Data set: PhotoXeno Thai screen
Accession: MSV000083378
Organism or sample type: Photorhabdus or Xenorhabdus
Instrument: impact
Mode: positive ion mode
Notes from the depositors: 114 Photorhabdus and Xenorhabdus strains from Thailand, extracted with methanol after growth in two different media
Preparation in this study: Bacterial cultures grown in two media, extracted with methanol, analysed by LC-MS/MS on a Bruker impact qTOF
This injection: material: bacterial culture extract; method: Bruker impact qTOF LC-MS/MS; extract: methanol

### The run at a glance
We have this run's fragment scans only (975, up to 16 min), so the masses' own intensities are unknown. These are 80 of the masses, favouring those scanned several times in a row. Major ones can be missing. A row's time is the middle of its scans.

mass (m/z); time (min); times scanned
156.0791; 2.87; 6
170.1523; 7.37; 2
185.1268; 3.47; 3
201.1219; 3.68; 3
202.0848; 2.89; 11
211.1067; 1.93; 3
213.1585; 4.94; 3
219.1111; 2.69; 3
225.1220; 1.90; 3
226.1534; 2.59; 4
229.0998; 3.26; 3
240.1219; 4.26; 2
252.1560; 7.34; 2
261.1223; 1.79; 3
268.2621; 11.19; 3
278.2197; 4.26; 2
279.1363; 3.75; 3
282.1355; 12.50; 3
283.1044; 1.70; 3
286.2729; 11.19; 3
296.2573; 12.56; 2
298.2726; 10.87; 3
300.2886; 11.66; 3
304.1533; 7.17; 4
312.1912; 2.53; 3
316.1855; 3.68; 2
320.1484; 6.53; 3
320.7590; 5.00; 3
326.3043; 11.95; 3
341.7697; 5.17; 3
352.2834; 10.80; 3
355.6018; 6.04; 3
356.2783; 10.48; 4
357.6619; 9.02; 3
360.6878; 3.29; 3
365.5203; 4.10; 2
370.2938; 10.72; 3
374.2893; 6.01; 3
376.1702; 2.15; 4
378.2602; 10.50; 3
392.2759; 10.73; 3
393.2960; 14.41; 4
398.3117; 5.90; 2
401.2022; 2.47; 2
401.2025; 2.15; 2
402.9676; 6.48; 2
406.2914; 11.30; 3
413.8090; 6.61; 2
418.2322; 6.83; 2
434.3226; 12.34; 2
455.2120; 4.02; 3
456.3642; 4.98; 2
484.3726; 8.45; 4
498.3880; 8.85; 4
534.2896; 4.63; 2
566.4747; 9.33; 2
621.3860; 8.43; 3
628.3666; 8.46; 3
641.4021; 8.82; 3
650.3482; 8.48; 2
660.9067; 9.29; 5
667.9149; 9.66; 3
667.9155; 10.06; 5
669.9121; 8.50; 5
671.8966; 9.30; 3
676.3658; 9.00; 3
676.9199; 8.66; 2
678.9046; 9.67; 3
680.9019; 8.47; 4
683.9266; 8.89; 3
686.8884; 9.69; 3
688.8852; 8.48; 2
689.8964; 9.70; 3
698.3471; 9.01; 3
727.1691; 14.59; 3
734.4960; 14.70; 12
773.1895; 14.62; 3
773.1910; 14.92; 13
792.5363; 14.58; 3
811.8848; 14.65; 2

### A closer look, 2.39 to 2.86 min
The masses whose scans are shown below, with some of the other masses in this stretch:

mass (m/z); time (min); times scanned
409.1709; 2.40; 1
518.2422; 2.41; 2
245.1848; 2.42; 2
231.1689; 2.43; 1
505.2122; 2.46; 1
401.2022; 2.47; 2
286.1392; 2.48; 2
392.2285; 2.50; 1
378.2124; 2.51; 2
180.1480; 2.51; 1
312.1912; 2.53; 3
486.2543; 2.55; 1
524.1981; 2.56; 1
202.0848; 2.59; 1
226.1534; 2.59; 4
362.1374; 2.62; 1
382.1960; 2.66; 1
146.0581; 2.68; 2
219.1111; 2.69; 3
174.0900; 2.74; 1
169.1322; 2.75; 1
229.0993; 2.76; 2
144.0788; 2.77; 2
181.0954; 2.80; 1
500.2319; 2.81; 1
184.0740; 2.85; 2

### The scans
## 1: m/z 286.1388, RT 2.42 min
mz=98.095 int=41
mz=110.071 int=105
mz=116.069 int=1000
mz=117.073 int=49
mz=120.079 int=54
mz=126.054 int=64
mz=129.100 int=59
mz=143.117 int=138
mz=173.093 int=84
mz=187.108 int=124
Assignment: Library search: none. Candidate ion formulas, none certain: C12H20N3O5+ 0.20. Fragments with one fitting formula: 116.069 C5H10NO2+.

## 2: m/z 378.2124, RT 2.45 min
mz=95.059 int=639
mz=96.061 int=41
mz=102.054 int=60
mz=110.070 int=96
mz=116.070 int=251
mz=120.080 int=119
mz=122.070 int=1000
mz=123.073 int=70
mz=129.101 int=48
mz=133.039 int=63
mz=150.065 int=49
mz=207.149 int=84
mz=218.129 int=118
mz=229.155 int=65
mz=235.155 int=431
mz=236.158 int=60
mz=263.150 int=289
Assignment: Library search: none. No confident formula. Fragments with one fitting formula: 116.070 C5H10NO2+, 102.054 C4H8NO2+.

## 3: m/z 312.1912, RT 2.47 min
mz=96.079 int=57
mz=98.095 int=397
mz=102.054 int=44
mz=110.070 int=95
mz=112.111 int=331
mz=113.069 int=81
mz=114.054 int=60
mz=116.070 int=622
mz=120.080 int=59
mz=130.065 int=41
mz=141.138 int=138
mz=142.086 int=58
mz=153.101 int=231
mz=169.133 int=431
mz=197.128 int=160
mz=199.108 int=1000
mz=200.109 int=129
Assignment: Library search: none. Candidate ion formulas, none certain: C15H26N3O4+ 0.14. Fragments with one fitting formula: 141.138 C8H17N2+, 116.070 C5H10NO2+, 112.111 C7H14N+, 98.095 C6H12N+.

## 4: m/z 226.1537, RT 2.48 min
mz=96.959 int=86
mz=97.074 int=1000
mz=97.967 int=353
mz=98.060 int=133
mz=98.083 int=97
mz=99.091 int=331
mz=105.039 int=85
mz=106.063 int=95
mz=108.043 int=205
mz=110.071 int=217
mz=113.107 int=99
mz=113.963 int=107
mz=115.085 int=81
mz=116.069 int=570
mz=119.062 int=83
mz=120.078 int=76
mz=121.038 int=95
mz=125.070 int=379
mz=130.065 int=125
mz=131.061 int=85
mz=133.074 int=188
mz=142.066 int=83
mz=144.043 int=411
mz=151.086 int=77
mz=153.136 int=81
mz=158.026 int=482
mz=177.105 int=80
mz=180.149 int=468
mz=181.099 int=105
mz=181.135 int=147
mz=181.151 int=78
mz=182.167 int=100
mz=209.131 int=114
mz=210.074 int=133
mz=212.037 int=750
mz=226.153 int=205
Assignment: Best ion formula, uncertain: C11H20N3O2+. Confidence 0.67.
Assigned peaks: m/z 97.074 C5H9N2+; m/z 98.060 C5H8NO+; m/z 99.091 C5H11N2+; m/z 106.063 C7H8N+; m/z 108.043 C6H6NO+; m/z 110.071 C5H8N3+; m/z 113.107 C6H13N2+; m/z 115.085 C5H11N2O+; m/z 116.069 C5H10NO2+; m/z 121.038 C6H5N2O+; m/z 125.070 C6H9N2O+; m/z 130.065 C9H8N+; m/z 131.061 C8H7N2+; m/z 133.074 C8H9N2+; m/z 151.086 C8H11N2O+ loss of C3H9NO; m/z 153.136 C9H17N2+ loss of C2H3NO2; m/z 180.149 C10H18N3+ loss of CH2O2; m/z 226.153 C11H20N3O2+ precursor
Candidates for C11H19N3O2 [M+H]+, with the chance of each: CCCCNC(Cc1cncn1C)C(=O)O 0.17; not listed 0.83

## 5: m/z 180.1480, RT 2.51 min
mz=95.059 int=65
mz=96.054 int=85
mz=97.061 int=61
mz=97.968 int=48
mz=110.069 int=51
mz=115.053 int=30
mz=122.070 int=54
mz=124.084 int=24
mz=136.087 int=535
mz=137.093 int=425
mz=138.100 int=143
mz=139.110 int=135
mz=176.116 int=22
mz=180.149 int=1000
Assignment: Ion C10H18N3+, likely [M+H]+ of C10H17N3; structure open. Confidence 0.83.
Assigned peaks: m/z 95.059 C5H7N2+ loss of C5H11N; m/z 96.054 C4H6N3+ loss of C6H12; m/z 110.069 C5H8N3+ loss of C5H10; m/z 122.070 C6H8N3+ loss of C4H10; m/z 136.087 C7H10N3+ loss of C3H8; m/z 138.100 C7H12N3+ loss of C3H6; m/z 180.149 C10H18N3+ precursor

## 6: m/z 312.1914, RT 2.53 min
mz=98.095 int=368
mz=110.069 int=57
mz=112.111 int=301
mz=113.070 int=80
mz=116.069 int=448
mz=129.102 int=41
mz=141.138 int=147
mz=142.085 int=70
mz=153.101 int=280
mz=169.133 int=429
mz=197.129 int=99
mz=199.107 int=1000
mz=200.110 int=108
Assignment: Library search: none. Candidate ion formulas, none certain: C15H26N3O4+ 0.10. Fragments with one fitting formula: 141.138 C8H17N2+, 116.069 C5H10NO2+, 112.111 C7H14N+, 98.095 C6H12N+.

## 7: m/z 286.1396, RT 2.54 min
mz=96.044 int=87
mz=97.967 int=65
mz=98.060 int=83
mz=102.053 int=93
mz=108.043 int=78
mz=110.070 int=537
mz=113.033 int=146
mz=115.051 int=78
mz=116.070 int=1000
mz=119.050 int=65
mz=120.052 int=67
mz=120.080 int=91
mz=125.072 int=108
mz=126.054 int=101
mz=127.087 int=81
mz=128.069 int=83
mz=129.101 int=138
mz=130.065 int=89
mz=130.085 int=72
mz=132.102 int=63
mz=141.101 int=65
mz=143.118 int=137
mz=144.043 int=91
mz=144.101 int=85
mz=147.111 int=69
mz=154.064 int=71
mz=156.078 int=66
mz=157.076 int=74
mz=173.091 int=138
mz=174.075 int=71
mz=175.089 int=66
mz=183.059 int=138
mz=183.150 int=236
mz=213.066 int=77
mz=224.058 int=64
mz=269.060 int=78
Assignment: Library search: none. No confident formula. Fragments with one fitting formula: 125.072 C6H9N2O+, 116.070 C5H10NO2+, 102.053 C4H8NO2+.

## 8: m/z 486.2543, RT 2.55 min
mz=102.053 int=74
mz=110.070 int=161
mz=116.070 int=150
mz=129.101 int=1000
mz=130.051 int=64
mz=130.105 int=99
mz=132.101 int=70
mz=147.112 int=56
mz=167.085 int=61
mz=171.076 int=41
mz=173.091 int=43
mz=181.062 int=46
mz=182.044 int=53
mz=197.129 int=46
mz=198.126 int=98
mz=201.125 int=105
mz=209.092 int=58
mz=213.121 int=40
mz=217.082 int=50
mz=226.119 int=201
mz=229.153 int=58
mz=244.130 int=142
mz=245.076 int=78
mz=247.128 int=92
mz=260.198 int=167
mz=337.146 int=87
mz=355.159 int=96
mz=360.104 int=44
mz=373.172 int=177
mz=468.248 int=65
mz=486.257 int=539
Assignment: Ion C21H36N5O8+, likely [M+H-H2O]+ of C21H37N5O9; structure open. A better scan would help confirm this. Confidence 0.70.
Assigned peaks: m/z 110.070 C5H8N3+; m/z 116.070 C5H10NO2+; m/z 132.101 C6H14NO2+; m/z 147.112 C6H15N2O2+; m/z 167.085 C13H11+; m/z 171.076 C7H11N2O3+; m/z 173.091 C7H13N2O3+; m/z 197.129 C10H17N2O2+; m/z 198.126 C14H16N+; m/z 209.092 C10H13N2O3+; m/z 213.121 C10H17N2O3+; m/z 217.082 C8H13N2O5+; m/z 229.153 C11H21N2O3+; m/z 245.076 C9H13N2O6+; m/z 468.248 C21H34N5O7+ loss of H2O; m/z 486.257 C21H36N5O8+ precursor

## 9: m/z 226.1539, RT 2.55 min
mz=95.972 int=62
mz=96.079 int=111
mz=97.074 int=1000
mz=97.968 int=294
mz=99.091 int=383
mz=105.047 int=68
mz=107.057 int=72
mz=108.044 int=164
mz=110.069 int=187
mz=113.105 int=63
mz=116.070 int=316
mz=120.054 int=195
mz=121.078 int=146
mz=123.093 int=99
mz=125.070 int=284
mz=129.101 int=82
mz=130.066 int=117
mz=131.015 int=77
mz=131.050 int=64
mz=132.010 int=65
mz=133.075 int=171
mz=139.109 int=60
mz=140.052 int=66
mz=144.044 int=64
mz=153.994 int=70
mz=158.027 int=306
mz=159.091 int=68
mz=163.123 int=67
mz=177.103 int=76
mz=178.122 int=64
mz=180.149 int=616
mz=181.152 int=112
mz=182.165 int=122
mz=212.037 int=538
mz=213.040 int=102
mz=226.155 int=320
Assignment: Best ion formula, uncertain: C11H20N3O2+. Confidence 0.67.
Assigned peaks: m/z 96.079 C6H10N+; m/z 97.074 C5H9N2+; m/z 99.091 C5H11N2+; m/z 108.044 C6H6NO+; m/z 110.069 C5H8N3+; m/z 113.105 C6H13N2+; m/z 116.070 C5H10NO2+; m/z 120.054 C6H6N3+; m/z 123.093 C7H11N2+; m/z 125.070 C6H9N2O+; m/z 130.066 C9H8N+; m/z 133.075 C8H9N2+; m/z 159.091 C10H11N2+; m/z 163.123 C10H15N2+ loss of CH5NO2; m/z 177.103 C10H13N2O+; m/z 180.149 C10H18N3+ loss of CH2O2; m/z 182.165 C10H20N3+ loss of CO2; m/z 226.155 C11H20N3O2+ precursor
Candidates for C11H19N3O2 [M+H]+, with the chance of each: CCCCNC(Cc1cncn1C)C(=O)O 0.17; not listed 0.83

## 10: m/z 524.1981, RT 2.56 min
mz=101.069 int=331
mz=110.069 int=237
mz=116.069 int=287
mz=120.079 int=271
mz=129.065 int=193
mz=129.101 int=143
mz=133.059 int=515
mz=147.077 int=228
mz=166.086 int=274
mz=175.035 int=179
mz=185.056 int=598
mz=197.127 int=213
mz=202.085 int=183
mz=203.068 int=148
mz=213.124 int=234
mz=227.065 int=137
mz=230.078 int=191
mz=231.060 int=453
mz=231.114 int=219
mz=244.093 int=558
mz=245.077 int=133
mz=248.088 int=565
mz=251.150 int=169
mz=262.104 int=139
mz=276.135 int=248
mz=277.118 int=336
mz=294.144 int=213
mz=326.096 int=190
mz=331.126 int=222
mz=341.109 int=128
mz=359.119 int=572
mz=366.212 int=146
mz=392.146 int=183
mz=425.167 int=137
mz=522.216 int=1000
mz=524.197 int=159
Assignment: Ion C22H30N5O10+, likely [M+H]+ of C22H29N5O10; structure open. Confidence 0.96. Class: Polypeptides.
Assigned peaks: m/z 101.069 C4H9N2O+; m/z 116.069 C5H10NO2+; m/z 120.079 C8H10N+; m/z 129.065 C5H9N2O2+; m/z 133.059 C4H9N2O3+; m/z 147.077 C5H11N2O3+; m/z 166.086 C9H12NO2+; m/z 175.035 C5H7N2O5+; m/z 185.056 C7H9N2O4+; m/z 197.127 C10H17N2O2+; m/z 202.085 C12H12NO2+; m/z 213.124 C10H17N2O3+; m/z 227.065 C9H11N2O5+; m/z 231.060 C8H11N2O6+; m/z 326.096 C13H16N3O7+; m/z 524.197 C22H30N5O10+ precursor
Candidates for C22H29N5O10 [M+H]+, with the chance of each: NC(=O)CCC(NC(=O)C(CC(=O)O)NC(=O)C(N)CC(=O)O)C(=O)NC(Cc1ccccc1)C(=O)O (in silico) 0.16; not listed 0.84

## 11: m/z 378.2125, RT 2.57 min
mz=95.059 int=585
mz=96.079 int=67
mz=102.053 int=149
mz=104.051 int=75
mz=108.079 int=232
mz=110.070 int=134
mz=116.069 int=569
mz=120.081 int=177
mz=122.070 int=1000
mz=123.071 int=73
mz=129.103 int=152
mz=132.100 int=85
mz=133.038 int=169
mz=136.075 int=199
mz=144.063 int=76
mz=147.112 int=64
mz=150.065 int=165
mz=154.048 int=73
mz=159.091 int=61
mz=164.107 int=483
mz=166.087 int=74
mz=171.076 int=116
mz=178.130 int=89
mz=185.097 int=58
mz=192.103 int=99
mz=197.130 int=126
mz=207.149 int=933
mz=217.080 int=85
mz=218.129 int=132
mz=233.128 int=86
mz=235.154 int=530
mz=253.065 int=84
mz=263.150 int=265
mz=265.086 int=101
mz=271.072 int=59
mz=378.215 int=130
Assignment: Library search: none. No confident formula. Fragments with one fitting formula: 116.069 C5H10NO2+, 102.053 C4H8NO2+.

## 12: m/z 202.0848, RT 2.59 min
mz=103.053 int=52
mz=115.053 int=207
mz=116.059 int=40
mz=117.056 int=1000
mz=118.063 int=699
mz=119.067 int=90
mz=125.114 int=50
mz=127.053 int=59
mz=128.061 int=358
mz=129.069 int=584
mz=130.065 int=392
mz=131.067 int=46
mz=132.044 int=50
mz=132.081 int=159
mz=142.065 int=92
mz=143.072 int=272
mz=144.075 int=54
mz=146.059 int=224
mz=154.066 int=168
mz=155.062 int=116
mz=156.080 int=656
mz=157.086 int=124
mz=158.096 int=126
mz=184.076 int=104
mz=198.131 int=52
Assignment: Ion formula C12H12NO2+; adduct and structure open. Confidence 0.99.
Assigned peaks: m/z 103.053 C8H7+ loss of C4H5NO2; m/z 115.053 C9H7+ loss of C3H5NO2; m/z 118.063 C8H8N+ loss of C4H4O2; m/z 127.053 C10H7+ loss of C2H5NO2; m/z 129.069 C10H9+ loss of C2H3NO2; m/z 130.065 C9H8N+ loss of C3H4O2; m/z 132.044 C8H6NO+ loss of C4H6O; m/z 132.081 C9H10N+ loss of C3H2O2; m/z 142.065 C10H8N+ loss of C2H4O2; m/z 146.059 C9H8NO+ loss of C3H4O; m/z 154.066 C11H8N+ loss of CH4O2; m/z 156.080 C11H10N+ loss of CH2O2; m/z 158.096 C11H12N+ loss of CO2; m/z 184.076 C12H10NO+ loss of H2O

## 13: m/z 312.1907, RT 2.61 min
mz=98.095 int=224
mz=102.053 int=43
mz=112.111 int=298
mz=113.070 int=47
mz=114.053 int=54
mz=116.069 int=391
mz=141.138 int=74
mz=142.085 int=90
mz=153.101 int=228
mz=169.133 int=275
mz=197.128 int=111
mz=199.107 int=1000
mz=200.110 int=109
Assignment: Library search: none. Candidate ion formulas, none certain: C15H26N3O4+ 0.26. Fragments with one fitting formula: 141.138 C8H17N2+, 116.069 C5H10NO2+, 112.111 C7H14N+, 98.095 C6H12N+.

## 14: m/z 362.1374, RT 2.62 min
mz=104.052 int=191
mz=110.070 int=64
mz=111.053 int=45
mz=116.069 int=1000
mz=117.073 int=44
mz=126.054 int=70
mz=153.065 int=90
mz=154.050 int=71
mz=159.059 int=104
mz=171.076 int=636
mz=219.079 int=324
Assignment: Tentatively Asp-Met-Pro, CSCCC(NC(=O)C(N)CC(=O)O)C(=O)N1CCCC1C(=O)O or a related isomer (C14H23N3O6S, [M+H]+). Confidence 0.52.
Assigned peaks: m/z 104.052 C4H10NS+; m/z 110.070 C5H8N3+; m/z 111.053 C5H7N2O+; m/z 116.069 C5H10NO2+; m/z 126.054 C6H8NO2+; m/z 153.065 C7H9N2O2+; m/z 154.050 C7H8NO3+; m/z 159.059 C6H11N2OS+; m/z 171.076 C7H11N2O3+; m/z 219.079 C8H15N2O3S+
Candidates for C14H23N3O6S [M+H]+, with the chance of each: Asp-Met-Pro, CSCCC(NC(=O)C(N)CC(=O)O)C(=O)N1CCCC1C(=O)O 0.41; Met-Asp-Pro, CSCCC(N)C(=O)NC(CC(=O)O)C(=O)N1CCCC1C(=O)O 0.04; not listed 0.55

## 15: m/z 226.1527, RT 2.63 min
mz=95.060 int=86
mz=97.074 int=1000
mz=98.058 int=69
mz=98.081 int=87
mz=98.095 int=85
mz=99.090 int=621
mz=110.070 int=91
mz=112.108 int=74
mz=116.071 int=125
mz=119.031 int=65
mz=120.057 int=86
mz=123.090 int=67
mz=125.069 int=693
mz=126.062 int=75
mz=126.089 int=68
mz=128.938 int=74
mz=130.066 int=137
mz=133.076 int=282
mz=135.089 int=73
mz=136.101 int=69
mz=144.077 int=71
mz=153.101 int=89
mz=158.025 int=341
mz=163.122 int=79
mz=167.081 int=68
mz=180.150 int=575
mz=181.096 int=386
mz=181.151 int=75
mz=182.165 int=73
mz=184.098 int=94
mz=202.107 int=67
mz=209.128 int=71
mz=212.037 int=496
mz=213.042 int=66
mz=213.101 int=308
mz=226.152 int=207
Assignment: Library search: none. Candidate ion formulas, none certain: C11H20N3O2+ 0.87. The first would be C11H19N3O2 as [M+H]+. Assuming C11H20N3O2+: peaks explained: 209.128 C11H17N2O2+, 182.165 C10H20N3+, 181.096 C9H13N2O2+, 180.150 C10H18N3+, 167.081 C8H11N2O2+, 163.122 C10H15N2+, 153.101 C8H13N2O+, 144.077 C5H10N3O2+, 133.076 C8H9N2+, 130.066 C9H8N+, 126.089 C7H12NO+, 125.069 C6H9N2O+, 123.090 C7H11N2+, 116.071 C5H10NO2+, 110.070 C5H8N3+, 99.090 C5H11N2+, 98.095 C6H12N+, 98.058 C5H8NO+, 97.074 C5H9N2+, 95.060 C5H7N2+. Neutral losses: C2H7N to 181.096, CH2O2 to 180.150.

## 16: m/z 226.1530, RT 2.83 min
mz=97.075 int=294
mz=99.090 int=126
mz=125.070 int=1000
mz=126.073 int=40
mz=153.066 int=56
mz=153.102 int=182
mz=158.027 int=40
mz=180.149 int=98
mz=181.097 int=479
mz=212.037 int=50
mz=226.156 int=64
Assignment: Best ion formula, uncertain: C11H20N3O2+. Confidence 0.54.
Assigned peaks: m/z 97.075 C5H9N2+; m/z 99.090 C5H11N2+; m/z 125.070 C6H9N2O+; m/z 153.066 C7H9N2O2+ loss of C4H11N; m/z 153.102 C8H13N2O+ loss of C3H7NO; m/z 180.149 C10H18N3+ loss of CH2O2; m/z 181.097 C9H13N2O2+ loss of C2H7N; m/z 226.156 C11H20N3O2+ precursor

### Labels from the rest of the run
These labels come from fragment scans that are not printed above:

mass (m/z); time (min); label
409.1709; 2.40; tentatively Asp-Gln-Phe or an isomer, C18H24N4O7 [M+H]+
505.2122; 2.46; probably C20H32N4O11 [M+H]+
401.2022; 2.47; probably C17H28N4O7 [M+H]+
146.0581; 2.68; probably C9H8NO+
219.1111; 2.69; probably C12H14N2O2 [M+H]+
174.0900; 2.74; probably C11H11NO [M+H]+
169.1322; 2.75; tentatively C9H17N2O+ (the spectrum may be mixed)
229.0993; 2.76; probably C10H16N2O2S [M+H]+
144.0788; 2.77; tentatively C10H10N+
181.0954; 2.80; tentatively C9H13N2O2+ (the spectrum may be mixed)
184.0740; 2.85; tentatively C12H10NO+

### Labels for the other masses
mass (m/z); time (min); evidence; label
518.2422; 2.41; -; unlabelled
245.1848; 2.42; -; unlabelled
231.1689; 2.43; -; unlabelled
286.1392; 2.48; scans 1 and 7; unlabelled
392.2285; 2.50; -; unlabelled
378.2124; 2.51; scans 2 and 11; unlabelled
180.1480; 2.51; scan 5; probably C10H17N3 [M+H]+
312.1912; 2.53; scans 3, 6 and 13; unlabelled
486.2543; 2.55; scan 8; probably C21H37N5O9 [M+H-H2O]+
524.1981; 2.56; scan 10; probably C22H29N5O10 [M+H]+
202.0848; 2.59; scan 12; C12H12NO2+
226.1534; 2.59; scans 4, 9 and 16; tentatively C11H20N3O2+
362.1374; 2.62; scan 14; tentatively Asp-Met-Pro or an isomer, C14H23N3O6S [M+H]+
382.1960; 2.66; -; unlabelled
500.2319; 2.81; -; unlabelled